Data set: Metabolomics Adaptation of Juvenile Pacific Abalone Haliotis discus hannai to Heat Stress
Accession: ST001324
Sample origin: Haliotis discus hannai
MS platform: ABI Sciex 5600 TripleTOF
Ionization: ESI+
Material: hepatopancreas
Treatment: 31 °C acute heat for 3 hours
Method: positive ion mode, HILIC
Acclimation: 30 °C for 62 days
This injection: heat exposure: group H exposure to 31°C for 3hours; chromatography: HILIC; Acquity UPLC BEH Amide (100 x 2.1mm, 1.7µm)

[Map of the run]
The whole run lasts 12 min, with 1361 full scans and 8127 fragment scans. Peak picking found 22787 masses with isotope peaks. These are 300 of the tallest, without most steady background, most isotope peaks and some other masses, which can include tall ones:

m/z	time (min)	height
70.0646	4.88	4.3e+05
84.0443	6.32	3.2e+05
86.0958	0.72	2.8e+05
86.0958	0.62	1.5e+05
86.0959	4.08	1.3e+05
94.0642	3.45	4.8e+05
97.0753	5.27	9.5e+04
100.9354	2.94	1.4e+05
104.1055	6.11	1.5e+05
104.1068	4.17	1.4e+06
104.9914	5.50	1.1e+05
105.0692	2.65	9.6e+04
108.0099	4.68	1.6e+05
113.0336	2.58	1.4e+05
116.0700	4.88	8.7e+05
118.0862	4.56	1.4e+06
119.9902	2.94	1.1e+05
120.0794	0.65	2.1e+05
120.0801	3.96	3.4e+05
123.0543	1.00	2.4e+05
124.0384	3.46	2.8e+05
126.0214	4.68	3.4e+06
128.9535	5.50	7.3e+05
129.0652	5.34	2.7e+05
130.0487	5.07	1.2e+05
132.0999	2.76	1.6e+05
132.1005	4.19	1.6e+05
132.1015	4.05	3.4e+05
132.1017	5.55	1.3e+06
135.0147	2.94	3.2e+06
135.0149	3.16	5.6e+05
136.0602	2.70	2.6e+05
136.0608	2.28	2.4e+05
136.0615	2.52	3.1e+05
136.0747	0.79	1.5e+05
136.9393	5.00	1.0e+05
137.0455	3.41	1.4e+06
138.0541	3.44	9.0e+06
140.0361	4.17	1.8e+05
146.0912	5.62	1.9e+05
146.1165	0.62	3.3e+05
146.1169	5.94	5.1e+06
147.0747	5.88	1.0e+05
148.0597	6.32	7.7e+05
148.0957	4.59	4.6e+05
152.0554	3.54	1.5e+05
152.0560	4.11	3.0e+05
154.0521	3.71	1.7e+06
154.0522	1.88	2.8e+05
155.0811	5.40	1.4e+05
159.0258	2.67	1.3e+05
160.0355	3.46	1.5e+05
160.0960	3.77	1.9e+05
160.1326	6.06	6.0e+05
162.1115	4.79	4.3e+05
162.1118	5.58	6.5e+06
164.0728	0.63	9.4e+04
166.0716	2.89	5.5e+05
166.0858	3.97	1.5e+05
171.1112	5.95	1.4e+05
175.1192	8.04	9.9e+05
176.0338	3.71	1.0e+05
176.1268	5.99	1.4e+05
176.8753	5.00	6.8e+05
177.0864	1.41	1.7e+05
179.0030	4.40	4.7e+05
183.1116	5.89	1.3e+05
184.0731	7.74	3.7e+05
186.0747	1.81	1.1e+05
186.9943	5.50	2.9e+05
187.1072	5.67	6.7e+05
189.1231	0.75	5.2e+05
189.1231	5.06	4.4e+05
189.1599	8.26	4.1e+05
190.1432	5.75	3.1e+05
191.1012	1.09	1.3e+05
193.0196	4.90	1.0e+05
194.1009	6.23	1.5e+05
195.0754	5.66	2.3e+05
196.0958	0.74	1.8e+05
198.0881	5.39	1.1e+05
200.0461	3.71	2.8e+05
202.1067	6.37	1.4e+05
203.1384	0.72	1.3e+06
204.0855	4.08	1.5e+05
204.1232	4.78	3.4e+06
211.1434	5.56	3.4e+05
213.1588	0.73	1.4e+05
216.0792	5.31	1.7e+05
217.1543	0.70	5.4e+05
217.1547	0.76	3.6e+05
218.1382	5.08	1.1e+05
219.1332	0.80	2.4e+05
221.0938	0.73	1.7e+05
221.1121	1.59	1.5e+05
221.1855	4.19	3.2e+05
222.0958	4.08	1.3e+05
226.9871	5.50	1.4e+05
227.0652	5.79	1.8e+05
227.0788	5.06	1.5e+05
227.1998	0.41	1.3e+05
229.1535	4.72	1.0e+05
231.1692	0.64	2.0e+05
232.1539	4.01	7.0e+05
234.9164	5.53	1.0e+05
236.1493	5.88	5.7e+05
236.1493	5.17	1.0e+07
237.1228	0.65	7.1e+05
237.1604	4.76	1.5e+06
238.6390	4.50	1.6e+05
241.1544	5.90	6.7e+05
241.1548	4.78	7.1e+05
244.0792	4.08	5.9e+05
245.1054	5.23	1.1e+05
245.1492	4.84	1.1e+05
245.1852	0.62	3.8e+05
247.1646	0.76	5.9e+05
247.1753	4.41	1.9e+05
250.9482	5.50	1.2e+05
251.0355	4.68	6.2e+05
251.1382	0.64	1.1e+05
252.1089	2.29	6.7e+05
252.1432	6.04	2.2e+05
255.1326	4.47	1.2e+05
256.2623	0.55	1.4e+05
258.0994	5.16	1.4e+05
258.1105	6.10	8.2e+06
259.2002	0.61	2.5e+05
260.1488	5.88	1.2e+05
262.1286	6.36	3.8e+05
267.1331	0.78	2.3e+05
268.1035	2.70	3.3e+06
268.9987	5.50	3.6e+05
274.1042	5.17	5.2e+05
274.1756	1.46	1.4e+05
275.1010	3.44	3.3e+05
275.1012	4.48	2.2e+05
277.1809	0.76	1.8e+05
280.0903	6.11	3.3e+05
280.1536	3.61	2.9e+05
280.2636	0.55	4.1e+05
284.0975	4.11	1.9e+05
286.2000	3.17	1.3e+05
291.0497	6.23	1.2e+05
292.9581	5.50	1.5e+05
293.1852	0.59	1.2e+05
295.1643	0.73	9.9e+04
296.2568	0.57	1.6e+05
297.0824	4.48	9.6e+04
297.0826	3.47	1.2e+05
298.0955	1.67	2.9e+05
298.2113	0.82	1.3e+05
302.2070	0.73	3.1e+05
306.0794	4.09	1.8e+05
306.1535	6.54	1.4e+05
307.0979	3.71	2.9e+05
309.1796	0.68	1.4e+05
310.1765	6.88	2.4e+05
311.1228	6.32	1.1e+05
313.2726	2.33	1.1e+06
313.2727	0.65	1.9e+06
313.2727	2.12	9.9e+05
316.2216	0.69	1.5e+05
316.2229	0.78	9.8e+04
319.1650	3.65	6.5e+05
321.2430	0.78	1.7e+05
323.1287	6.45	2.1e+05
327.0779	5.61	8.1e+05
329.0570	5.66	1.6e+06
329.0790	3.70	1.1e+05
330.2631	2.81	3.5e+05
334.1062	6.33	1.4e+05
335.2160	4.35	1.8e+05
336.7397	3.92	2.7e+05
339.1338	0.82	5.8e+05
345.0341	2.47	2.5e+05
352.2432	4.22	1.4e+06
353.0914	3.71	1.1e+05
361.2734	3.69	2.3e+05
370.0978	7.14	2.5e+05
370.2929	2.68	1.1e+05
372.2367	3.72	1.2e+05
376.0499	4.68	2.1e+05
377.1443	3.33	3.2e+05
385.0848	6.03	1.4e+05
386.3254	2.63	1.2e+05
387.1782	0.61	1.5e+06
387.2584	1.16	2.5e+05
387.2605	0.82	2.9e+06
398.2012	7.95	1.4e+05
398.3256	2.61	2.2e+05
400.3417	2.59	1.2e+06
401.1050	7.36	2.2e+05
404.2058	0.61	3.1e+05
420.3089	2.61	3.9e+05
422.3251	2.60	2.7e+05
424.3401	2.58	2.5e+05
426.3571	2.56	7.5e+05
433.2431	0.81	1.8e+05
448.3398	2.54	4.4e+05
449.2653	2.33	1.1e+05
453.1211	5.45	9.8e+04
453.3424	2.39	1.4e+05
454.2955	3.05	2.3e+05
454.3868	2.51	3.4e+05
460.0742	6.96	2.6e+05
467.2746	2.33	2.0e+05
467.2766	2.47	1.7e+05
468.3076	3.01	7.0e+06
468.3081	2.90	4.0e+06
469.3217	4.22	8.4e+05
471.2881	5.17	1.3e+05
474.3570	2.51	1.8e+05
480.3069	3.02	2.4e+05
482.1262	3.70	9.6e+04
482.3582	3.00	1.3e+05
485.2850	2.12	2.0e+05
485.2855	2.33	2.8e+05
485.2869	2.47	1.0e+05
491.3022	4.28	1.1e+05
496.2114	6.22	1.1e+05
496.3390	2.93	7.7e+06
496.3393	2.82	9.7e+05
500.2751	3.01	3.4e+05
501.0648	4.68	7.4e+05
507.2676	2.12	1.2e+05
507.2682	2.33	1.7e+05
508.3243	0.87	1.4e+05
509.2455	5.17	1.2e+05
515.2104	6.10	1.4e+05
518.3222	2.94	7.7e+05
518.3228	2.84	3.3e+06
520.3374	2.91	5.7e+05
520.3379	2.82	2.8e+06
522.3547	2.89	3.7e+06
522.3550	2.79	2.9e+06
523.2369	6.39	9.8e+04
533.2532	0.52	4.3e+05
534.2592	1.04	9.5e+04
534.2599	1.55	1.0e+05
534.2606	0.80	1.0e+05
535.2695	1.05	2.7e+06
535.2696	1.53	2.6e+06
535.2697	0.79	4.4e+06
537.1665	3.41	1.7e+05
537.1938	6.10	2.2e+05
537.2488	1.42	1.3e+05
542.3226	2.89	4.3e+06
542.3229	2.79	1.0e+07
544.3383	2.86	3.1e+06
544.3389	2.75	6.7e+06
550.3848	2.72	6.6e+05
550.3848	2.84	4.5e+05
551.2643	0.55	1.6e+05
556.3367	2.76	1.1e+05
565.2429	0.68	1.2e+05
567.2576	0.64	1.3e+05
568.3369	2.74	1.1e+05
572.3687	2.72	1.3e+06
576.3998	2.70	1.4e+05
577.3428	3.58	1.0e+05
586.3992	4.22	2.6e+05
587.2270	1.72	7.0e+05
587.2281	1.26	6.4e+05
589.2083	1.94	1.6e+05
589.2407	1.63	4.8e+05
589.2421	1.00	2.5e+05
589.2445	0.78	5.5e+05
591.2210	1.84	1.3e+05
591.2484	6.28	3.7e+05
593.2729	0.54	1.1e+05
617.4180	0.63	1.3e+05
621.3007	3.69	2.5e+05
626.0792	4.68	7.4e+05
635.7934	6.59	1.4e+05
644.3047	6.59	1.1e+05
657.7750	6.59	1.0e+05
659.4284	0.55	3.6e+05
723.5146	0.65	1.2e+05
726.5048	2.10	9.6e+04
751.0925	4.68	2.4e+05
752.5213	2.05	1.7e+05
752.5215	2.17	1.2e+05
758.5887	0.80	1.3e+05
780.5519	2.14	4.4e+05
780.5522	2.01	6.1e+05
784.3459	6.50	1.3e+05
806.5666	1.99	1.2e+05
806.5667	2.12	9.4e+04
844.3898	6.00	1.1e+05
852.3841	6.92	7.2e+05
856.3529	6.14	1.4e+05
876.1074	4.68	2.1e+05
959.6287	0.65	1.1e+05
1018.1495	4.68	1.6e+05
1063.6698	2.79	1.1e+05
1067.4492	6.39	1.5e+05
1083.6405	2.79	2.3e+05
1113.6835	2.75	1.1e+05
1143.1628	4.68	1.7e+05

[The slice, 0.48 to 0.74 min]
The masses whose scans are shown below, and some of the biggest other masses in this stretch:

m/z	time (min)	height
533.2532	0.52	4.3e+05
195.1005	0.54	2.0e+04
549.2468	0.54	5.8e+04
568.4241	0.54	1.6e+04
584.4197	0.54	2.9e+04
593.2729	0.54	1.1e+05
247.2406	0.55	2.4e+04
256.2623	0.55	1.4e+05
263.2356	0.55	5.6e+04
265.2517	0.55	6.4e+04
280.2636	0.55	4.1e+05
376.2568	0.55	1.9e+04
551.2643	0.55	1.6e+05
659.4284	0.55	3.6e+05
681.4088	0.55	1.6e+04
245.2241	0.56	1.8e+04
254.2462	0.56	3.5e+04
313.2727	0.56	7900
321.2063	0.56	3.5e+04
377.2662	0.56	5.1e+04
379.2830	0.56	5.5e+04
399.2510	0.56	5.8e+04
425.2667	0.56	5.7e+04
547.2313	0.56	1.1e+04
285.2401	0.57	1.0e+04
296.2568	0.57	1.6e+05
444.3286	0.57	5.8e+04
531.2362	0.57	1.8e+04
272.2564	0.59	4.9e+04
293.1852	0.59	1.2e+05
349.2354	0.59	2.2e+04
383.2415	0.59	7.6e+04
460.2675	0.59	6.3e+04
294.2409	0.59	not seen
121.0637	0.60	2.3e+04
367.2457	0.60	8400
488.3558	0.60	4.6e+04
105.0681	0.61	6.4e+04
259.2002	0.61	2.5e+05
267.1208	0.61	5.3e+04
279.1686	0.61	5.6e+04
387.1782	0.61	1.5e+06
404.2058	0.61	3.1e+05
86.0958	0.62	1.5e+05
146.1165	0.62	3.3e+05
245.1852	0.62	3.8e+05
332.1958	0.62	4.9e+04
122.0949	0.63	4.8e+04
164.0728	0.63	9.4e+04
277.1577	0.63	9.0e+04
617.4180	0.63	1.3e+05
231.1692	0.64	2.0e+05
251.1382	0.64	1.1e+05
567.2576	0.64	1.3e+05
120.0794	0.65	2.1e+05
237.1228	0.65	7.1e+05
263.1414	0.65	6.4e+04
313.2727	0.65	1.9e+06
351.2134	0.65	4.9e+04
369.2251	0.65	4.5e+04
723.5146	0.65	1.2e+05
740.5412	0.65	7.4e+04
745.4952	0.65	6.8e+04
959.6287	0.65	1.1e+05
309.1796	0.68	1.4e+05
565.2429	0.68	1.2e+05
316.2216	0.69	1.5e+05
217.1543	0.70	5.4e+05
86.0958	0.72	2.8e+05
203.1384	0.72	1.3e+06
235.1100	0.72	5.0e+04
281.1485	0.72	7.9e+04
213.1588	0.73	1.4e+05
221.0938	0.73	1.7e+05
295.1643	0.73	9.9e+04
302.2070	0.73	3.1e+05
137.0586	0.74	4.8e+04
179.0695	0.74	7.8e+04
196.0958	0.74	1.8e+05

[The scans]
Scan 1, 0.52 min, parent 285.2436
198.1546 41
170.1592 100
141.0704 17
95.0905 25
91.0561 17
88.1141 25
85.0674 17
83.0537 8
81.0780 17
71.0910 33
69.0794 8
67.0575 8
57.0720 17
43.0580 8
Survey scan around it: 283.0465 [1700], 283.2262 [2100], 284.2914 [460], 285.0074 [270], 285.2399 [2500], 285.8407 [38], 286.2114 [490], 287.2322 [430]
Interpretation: Unassigned.

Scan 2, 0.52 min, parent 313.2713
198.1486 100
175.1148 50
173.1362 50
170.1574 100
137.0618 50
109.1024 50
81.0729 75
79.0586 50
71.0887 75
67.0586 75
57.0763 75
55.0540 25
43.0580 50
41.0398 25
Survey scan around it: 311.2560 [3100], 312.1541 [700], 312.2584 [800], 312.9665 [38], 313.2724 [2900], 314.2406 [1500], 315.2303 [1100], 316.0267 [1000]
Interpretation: Ion formula C19H37O3+; adduct and structure open. This scan alone may not settle the call. Some main peaks are unassigned, so the spectrum may be mixed.

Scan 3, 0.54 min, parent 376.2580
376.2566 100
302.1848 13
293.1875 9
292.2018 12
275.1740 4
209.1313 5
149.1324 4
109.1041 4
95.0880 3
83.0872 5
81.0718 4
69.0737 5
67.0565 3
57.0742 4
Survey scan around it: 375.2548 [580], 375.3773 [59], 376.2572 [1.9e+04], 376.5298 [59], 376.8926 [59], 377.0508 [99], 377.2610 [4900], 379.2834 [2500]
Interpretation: By mass alone: 83.0872 C6H11+, 81.0718 C6H9+.

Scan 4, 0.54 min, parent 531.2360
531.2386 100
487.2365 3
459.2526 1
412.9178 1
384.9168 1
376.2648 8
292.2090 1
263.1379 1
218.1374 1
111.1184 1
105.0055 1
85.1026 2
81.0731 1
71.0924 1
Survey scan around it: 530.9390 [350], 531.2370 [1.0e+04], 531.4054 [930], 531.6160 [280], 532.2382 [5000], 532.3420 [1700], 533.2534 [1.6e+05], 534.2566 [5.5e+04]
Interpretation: By mass alone: 111.1184 C8H15+, 85.1026 C6H13+.

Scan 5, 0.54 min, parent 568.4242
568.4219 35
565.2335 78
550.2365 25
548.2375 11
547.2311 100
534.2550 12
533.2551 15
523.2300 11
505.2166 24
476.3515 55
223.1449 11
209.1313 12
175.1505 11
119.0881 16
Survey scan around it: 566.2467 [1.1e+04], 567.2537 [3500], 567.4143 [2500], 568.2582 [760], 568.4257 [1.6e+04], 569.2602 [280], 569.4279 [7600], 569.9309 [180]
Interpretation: Unassigned.

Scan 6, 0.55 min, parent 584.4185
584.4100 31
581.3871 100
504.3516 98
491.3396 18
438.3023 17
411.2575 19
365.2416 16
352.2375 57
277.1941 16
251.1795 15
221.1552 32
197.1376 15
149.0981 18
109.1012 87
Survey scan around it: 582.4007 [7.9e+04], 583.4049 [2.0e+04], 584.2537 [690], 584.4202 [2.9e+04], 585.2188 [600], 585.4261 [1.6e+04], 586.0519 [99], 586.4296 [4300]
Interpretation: Not annotated.

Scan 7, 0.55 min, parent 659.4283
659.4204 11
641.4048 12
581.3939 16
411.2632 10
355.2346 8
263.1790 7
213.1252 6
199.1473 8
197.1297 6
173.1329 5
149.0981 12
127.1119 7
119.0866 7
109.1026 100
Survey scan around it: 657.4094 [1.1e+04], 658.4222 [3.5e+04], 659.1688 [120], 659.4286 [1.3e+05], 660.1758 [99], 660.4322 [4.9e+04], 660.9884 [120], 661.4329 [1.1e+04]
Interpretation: [M+H]+ of C42H58O6. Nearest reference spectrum Fucoxanthin, CC(=O)OC1CC(C)(C)C(=C=CC(C)=CC=CC(C)=CC=CC=C(C)C=CC=C(C)C(=O)CC23OC2(C)CC(O)CC3(C)C)C(C)(O)C1; the fit is partial, so an isomer is as likely. Class: Lipids and lipid-like molecules / Prenol lipids.
Fragment ions:
263.1790: C20H23+
173.1329: C13H17+
149.0981: C10H13O+
127.1119: C8H15O+
119.0866: C9H11+
109.1026: C8H13+

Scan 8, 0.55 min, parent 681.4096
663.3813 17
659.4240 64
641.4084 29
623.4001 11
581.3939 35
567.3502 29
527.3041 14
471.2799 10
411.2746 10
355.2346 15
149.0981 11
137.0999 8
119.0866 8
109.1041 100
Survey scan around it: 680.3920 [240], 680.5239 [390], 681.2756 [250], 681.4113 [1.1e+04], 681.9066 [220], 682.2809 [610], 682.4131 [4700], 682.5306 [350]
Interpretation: Appears at about the same time as scan 7, and the two masses fit one molecule, C42H58O6, as [M+H]+ there and [M+Na]+ here. The ion is then C42H58NaO6+.

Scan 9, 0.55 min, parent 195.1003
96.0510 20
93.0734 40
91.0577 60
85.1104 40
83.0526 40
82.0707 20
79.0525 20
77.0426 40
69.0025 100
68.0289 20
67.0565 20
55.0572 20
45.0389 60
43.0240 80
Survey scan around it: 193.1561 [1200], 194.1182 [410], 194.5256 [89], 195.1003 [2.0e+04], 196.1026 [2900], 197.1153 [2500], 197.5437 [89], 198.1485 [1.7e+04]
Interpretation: Best ion formula, uncertain: C11H15O3+. Some main peaks are unassigned, so the spectrum may be mixed.

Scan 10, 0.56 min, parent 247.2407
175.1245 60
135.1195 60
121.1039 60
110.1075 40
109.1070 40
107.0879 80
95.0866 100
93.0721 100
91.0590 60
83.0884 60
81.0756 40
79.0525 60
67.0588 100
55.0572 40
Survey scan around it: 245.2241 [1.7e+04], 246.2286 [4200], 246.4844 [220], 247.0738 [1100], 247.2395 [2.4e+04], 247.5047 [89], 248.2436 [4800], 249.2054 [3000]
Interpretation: By mass alone: 95.0866 C7H11+.

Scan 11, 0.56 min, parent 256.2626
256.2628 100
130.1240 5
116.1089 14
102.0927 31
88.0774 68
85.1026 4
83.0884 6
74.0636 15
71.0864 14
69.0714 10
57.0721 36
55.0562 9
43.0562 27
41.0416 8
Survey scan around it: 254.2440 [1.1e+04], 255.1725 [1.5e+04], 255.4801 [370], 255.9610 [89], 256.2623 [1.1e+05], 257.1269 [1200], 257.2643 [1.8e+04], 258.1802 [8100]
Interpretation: By mass alone: 85.1026 C6H13+, 71.0864 C5H11+, 69.0714 C5H9+, 55.0562 C4H7+.

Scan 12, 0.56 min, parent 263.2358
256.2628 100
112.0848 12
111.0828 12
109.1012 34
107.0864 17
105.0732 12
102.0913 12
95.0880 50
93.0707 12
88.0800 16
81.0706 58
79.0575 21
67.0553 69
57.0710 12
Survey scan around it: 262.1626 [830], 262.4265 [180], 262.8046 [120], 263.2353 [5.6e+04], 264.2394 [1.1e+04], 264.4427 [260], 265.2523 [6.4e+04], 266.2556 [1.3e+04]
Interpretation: Ion formula C18H31O+; adduct and structure open. Some main peaks are unassigned, so the spectrum may be mixed.

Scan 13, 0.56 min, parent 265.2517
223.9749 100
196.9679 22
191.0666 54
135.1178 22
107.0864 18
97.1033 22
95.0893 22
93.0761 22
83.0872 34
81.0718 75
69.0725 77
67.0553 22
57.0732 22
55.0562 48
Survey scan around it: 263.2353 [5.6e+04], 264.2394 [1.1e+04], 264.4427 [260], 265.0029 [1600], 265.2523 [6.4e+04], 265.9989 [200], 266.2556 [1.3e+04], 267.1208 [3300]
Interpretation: Ion formula C18H33O+; adduct and structure open. Some main peaks are unassigned, so the spectrum may be mixed.

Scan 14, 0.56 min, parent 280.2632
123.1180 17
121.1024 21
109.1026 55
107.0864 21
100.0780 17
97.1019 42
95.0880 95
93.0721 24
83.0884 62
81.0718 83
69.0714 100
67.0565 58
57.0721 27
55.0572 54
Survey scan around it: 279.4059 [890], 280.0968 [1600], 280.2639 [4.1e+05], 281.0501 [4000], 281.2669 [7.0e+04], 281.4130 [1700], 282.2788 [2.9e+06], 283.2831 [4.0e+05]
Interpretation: Tentatively the lipid FA 18:2 amide (C18H33NO, [M+H]+).
Fragment ions:
123.1180: C9H15+
121.1024: C9H13+
109.1026: C8H13+
107.0864: C8H11+
100.0780: C5H10NO+
97.1019: C7H13+
93.0721: C7H9+
81.0718: C6H9+
69.0714: C5H9+

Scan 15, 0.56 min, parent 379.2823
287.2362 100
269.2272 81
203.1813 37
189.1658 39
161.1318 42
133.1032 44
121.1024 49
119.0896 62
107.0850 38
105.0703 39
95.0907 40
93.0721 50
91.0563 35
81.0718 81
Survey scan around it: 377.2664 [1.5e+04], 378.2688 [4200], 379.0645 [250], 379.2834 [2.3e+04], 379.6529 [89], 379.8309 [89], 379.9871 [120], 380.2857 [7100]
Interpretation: Ion formula C23H39O4+; adduct and structure open. Likely class: Glycerolipids.
Fragment ions:
269.2272: C20H29+
203.1813: C15H23+
189.1658: C14H21+
133.1032: C10H13+
121.1024: C9H13+
107.0850: C8H11+
105.0703: C8H9+
93.0721: C7H9+
91.0563: C7H7+
81.0718: C6H9+

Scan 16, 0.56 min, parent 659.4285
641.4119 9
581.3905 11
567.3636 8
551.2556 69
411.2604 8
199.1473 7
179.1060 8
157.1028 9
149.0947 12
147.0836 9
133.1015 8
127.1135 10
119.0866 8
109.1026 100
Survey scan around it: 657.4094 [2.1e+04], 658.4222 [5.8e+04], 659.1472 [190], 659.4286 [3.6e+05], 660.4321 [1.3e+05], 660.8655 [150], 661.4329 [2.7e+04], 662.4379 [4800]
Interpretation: [M+H]+ of C42H58O6: Fucoxanthin, CC(=O)OC1CC(C)(C)C(=C=CC(C)=CC=CC(C)=CC=CC=C(C)C=CC=C(C)C(=O)CC23OC2(C)CC(O)CC3(C)C)C(C)(O)C1, or an isomer much like it. Likely class: Prenol lipids.
Fragment ions:
581.3905: C36H53O6+ (C6H6 lost)
411.2604: C26H35O4+
157.1028: C12H13+
133.1015: C10H13+
127.1135: C8H15O+
119.0866: C9H11+
109.1026: C8H13+
Ranked candidates for C42H58O6 [M+H]+:
Fucoxanthin, CC(=O)OC1CC(C)(C)C(=C=CC(C)=CC=CC(C)=CC=CC=C(C)C=CC=C(C)C(=O)CC23OC2(C)CC(O)CC3(C)C)C(C)(O)C1, p=12%
other, p=88%

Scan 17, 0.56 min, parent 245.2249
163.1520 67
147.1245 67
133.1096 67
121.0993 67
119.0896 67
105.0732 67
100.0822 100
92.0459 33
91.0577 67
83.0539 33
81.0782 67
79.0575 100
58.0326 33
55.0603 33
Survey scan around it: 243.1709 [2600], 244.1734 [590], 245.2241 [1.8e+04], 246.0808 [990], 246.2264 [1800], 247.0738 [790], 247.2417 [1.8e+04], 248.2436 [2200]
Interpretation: Best ion formula, uncertain: C18H29+. This scan alone may not settle the call. Some main peaks are unassigned, so the spectrum may be mixed.

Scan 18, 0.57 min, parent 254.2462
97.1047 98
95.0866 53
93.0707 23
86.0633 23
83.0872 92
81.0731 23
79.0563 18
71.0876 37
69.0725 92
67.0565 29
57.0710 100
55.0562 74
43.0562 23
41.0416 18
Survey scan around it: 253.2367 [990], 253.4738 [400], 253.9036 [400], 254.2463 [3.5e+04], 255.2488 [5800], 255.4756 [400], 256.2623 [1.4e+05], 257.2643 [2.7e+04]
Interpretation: Best ion formula, uncertain: C16H32NO+. The call may need more than this one scan. Some main peaks are unassigned, so the spectrum may be mixed.

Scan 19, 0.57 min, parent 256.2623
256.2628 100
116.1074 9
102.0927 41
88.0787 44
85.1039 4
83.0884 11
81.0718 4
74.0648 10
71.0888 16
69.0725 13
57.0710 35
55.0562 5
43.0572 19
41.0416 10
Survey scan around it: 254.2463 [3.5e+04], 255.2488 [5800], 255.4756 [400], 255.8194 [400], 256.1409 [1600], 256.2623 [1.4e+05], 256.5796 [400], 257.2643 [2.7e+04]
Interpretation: By mass alone: 57.0710 C4H9+, 55.0562 C4H7+.

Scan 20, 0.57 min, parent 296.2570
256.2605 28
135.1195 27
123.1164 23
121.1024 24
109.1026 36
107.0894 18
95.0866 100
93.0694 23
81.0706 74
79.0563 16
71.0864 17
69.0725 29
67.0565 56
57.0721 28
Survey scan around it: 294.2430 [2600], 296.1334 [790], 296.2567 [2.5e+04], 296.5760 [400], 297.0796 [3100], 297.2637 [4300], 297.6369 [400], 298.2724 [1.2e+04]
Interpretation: Ion formula C18H34NO2+; adduct and structure open.
Fragment ions:
135.1195: C10H15+
123.1164: C9H15+
121.1024: C9H13+
109.1026: C8H13+
95.0866: C7H11+
93.0694: C7H9+
81.0706: C6H9+
79.0563: C6H7+
71.0864: C5H11+

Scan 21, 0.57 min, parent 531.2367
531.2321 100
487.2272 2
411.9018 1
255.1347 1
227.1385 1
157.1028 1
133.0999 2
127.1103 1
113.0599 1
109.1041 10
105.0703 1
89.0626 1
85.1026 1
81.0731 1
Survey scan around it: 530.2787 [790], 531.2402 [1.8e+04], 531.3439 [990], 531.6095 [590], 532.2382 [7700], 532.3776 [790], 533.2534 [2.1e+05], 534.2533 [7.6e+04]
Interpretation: By mass alone: 157.1028 C12H13+, 85.1026 C6H13+.

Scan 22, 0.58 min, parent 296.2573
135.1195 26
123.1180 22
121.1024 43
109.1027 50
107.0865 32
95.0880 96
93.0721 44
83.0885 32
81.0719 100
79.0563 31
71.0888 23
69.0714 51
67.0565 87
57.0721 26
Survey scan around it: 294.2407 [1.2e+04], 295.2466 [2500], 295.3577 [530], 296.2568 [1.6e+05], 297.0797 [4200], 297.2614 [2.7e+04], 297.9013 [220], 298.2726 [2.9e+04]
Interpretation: Ion formula C18H34NO2+; adduct and structure open.
Fragment ions:
135.1195: C10H15+
123.1180: C9H15+
121.1024: C9H13+
109.1027: C8H13+
107.0865: C8H11+
93.0721: C7H9+
81.0719: C6H9+
79.0563: C6H7+
69.0714: C5H9+

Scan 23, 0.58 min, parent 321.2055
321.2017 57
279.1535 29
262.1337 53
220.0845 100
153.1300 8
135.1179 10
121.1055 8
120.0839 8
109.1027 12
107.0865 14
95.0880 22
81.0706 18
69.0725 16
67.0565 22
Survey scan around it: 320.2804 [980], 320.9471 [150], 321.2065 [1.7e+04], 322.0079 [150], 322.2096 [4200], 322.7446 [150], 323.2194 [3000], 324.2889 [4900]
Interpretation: Neutral losses: C3H9N to 262.1337. By mass alone: 153.1300 C10H17O+, 109.1027 C8H13+, 107.0865 C8H11+, 81.0706 C6H9+.

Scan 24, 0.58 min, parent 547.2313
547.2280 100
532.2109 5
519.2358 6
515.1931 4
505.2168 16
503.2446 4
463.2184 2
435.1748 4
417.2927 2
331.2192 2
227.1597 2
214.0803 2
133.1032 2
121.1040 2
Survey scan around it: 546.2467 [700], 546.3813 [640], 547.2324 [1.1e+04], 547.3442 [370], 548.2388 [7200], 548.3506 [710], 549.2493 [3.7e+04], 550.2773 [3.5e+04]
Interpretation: Neutral losses: CO2 to 503.2446. By mass alone: 133.1032 C10H13+.

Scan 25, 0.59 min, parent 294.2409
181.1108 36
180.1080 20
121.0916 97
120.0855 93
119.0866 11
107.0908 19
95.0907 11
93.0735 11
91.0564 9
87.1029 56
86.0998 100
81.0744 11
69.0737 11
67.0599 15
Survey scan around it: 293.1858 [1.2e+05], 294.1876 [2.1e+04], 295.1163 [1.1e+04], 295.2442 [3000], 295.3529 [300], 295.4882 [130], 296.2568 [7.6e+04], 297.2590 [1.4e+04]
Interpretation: Ion formula C16H33NNaO2+; adduct and structure open. Another ion of the same compound would help confirm this. Some main peaks are unassigned, so the spectrum may be mixed.

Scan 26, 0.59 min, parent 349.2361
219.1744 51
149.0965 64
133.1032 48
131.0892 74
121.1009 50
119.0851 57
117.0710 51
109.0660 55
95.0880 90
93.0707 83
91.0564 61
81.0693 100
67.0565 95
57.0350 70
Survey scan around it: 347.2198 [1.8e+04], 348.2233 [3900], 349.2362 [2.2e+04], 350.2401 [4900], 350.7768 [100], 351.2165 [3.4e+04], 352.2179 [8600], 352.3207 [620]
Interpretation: Ion formula C21H33O4+; adduct and structure open.
Fragment ions:
219.1744: C15H23O+
149.0965: C10H13O+
133.1032: C10H13+
121.1009: C9H13+
119.0851: C9H11+
117.0710: C9H9+
109.0660: C7H9O+
93.0707: C7H9+
91.0564: C7H7+
81.0693: C6H9+
57.0350: C3H5O+

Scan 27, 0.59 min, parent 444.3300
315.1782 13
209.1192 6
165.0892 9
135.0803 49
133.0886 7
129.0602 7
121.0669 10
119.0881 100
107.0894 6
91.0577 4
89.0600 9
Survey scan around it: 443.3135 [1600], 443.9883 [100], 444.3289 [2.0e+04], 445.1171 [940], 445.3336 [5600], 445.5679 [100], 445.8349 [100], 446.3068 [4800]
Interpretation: Best ion formula, uncertain: C24H46NO6+. The call may need more than this one scan. Some main peaks are unassigned, so the spectrum may be mixed.

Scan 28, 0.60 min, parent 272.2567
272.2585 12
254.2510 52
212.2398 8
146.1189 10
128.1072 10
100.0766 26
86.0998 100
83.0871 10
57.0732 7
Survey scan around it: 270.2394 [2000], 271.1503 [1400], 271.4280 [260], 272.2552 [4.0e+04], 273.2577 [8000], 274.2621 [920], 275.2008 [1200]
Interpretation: Ion C16H34NO2+, likely [M+H]+ of C16H33NO2; structure open.

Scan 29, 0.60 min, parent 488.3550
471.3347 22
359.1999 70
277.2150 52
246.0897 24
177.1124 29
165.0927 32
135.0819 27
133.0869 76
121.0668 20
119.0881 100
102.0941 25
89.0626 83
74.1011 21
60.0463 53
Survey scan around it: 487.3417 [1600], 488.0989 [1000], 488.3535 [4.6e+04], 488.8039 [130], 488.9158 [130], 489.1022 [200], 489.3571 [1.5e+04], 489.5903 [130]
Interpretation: Best ion formula, uncertain: C26H50NO7+. The call may need more than this one scan.
Fragment ions:
471.3347: C26H47O7+ (NH3 lost)
165.0927: C10H13O2+
135.0819: C9H11O+
121.0668: C8H9O+
119.0881: C9H11+

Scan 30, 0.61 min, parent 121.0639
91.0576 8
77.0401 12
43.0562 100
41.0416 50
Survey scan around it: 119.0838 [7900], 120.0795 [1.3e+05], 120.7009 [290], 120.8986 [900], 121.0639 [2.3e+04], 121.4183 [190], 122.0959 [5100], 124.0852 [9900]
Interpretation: Best ion formula, uncertain: C8H9O+. The call may need more than this one scan. Some main peaks are unassigned, so the spectrum may be mixed.

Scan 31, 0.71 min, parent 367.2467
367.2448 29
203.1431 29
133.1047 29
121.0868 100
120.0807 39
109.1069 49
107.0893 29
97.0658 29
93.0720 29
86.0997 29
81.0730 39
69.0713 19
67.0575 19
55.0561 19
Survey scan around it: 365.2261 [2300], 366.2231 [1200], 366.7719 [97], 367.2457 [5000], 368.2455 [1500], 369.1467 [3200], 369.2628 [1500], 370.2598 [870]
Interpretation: By mass alone: 121.0868 C5H13O3+, 93.0720 C7H9+, 69.0713 C5H9+, 55.0561 C4H7+.

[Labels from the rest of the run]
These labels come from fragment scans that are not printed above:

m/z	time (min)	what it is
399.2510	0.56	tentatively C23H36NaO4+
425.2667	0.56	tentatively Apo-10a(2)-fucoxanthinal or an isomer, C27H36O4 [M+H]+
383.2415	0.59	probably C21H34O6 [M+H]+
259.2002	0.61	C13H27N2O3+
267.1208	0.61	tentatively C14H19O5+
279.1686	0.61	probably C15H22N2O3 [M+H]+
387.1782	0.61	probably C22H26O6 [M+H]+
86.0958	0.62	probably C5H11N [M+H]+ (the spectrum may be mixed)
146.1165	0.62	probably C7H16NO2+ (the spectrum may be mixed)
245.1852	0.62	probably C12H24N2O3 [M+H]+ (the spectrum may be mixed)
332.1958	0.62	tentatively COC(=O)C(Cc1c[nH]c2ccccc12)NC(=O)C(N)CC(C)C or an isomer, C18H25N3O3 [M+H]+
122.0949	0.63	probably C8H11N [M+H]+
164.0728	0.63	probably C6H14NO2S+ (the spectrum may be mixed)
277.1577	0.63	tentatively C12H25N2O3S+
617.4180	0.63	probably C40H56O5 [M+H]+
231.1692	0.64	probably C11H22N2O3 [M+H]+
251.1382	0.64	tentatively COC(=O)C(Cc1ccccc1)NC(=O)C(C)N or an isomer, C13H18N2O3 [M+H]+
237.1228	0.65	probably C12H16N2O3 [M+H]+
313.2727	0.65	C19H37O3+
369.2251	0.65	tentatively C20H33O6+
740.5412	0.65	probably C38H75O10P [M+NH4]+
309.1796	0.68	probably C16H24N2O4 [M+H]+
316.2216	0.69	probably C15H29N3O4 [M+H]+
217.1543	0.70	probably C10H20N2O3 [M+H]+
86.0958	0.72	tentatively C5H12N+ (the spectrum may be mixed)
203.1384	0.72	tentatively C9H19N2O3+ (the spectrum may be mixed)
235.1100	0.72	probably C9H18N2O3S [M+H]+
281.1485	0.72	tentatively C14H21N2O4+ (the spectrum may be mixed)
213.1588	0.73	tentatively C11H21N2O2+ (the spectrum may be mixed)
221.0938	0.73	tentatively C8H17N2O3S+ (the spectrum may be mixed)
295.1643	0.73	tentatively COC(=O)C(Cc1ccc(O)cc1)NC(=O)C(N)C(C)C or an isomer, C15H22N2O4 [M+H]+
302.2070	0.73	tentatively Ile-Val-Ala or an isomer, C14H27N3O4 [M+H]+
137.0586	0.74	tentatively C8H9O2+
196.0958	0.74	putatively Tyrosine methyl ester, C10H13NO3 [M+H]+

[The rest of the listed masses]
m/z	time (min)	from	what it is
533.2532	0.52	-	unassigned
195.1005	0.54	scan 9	tentatively C11H15O3+ (the spectrum may be mixed)
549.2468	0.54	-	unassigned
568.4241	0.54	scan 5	unassigned
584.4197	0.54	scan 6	unassigned
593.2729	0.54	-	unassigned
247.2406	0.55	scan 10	unassigned
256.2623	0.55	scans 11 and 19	unassigned
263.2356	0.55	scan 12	probably C18H31O+ (the spectrum may be mixed)
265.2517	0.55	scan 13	probably C18H33O+ (the spectrum may be mixed)
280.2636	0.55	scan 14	tentatively FA 18:2 amide, C18H33NO [M+H]+
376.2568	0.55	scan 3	unassigned
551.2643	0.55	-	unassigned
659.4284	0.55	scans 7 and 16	Fucoxanthin or an isomer, C42H58O6 [M+H]+
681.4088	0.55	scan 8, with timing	probably [M+Na]+ of the molecule that gives 659.4284 (Fucoxanthin or an isomer)
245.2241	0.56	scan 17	tentatively C18H29+ (the spectrum may be mixed)
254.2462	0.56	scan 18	tentatively C16H32NO+ (the spectrum may be mixed)
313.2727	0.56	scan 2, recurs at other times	probably C19H37O3+ (the spectrum may be mixed) (perhaps background, or a peak's tail)
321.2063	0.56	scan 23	unassigned
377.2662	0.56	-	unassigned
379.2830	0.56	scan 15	C23H39O4+
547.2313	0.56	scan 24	unassigned
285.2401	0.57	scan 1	unassigned
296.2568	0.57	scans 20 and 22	C18H34NO2+
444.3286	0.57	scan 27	tentatively C24H46NO6+ (the spectrum may be mixed)
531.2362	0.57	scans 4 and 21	unassigned
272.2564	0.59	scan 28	probably C16H33NO2 [M+H]+
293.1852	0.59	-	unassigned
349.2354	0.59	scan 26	C21H33O4+
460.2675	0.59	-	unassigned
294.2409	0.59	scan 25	probably C16H33NNaO2+ (the spectrum may be mixed) (not in the survey scan, so doubtful)
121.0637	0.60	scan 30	tentatively C8H9O+ (the spectrum may be mixed)
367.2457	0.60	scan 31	unassigned
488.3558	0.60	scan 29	tentatively C26H50NO7+
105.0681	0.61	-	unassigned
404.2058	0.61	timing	probably [M+NH4]+ of the molecule that gives 387.1782 (C22H26O6)
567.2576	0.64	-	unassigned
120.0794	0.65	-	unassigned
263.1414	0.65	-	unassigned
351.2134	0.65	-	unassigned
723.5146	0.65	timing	probably [M+H]+ of the molecule that gives 740.5412 (C38H75O10P)
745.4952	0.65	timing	probably [M+Na]+ of the molecule that gives 740.5412 (C38H75O10P)
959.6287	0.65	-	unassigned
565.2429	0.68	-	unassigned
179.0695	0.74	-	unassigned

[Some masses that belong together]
- At 0.55 min, 2 masses probably come from one molecule, Fucoxanthin or an isomer (C42H58O6): 659.4284 [M+H]+ and 681.4088 [M+Na]+.
- At 0.61 min, 2 masses probably come from one molecule, C22H26O6: 387.1782 [M+H]+ and 404.2058 [M+NH4]+.
- At 0.65 min, 3 masses probably come from one molecule, C38H75O10P: 740.5412 [M+NH4]+, 723.5146 [M+H]+ and 745.4952 [M+Na]+.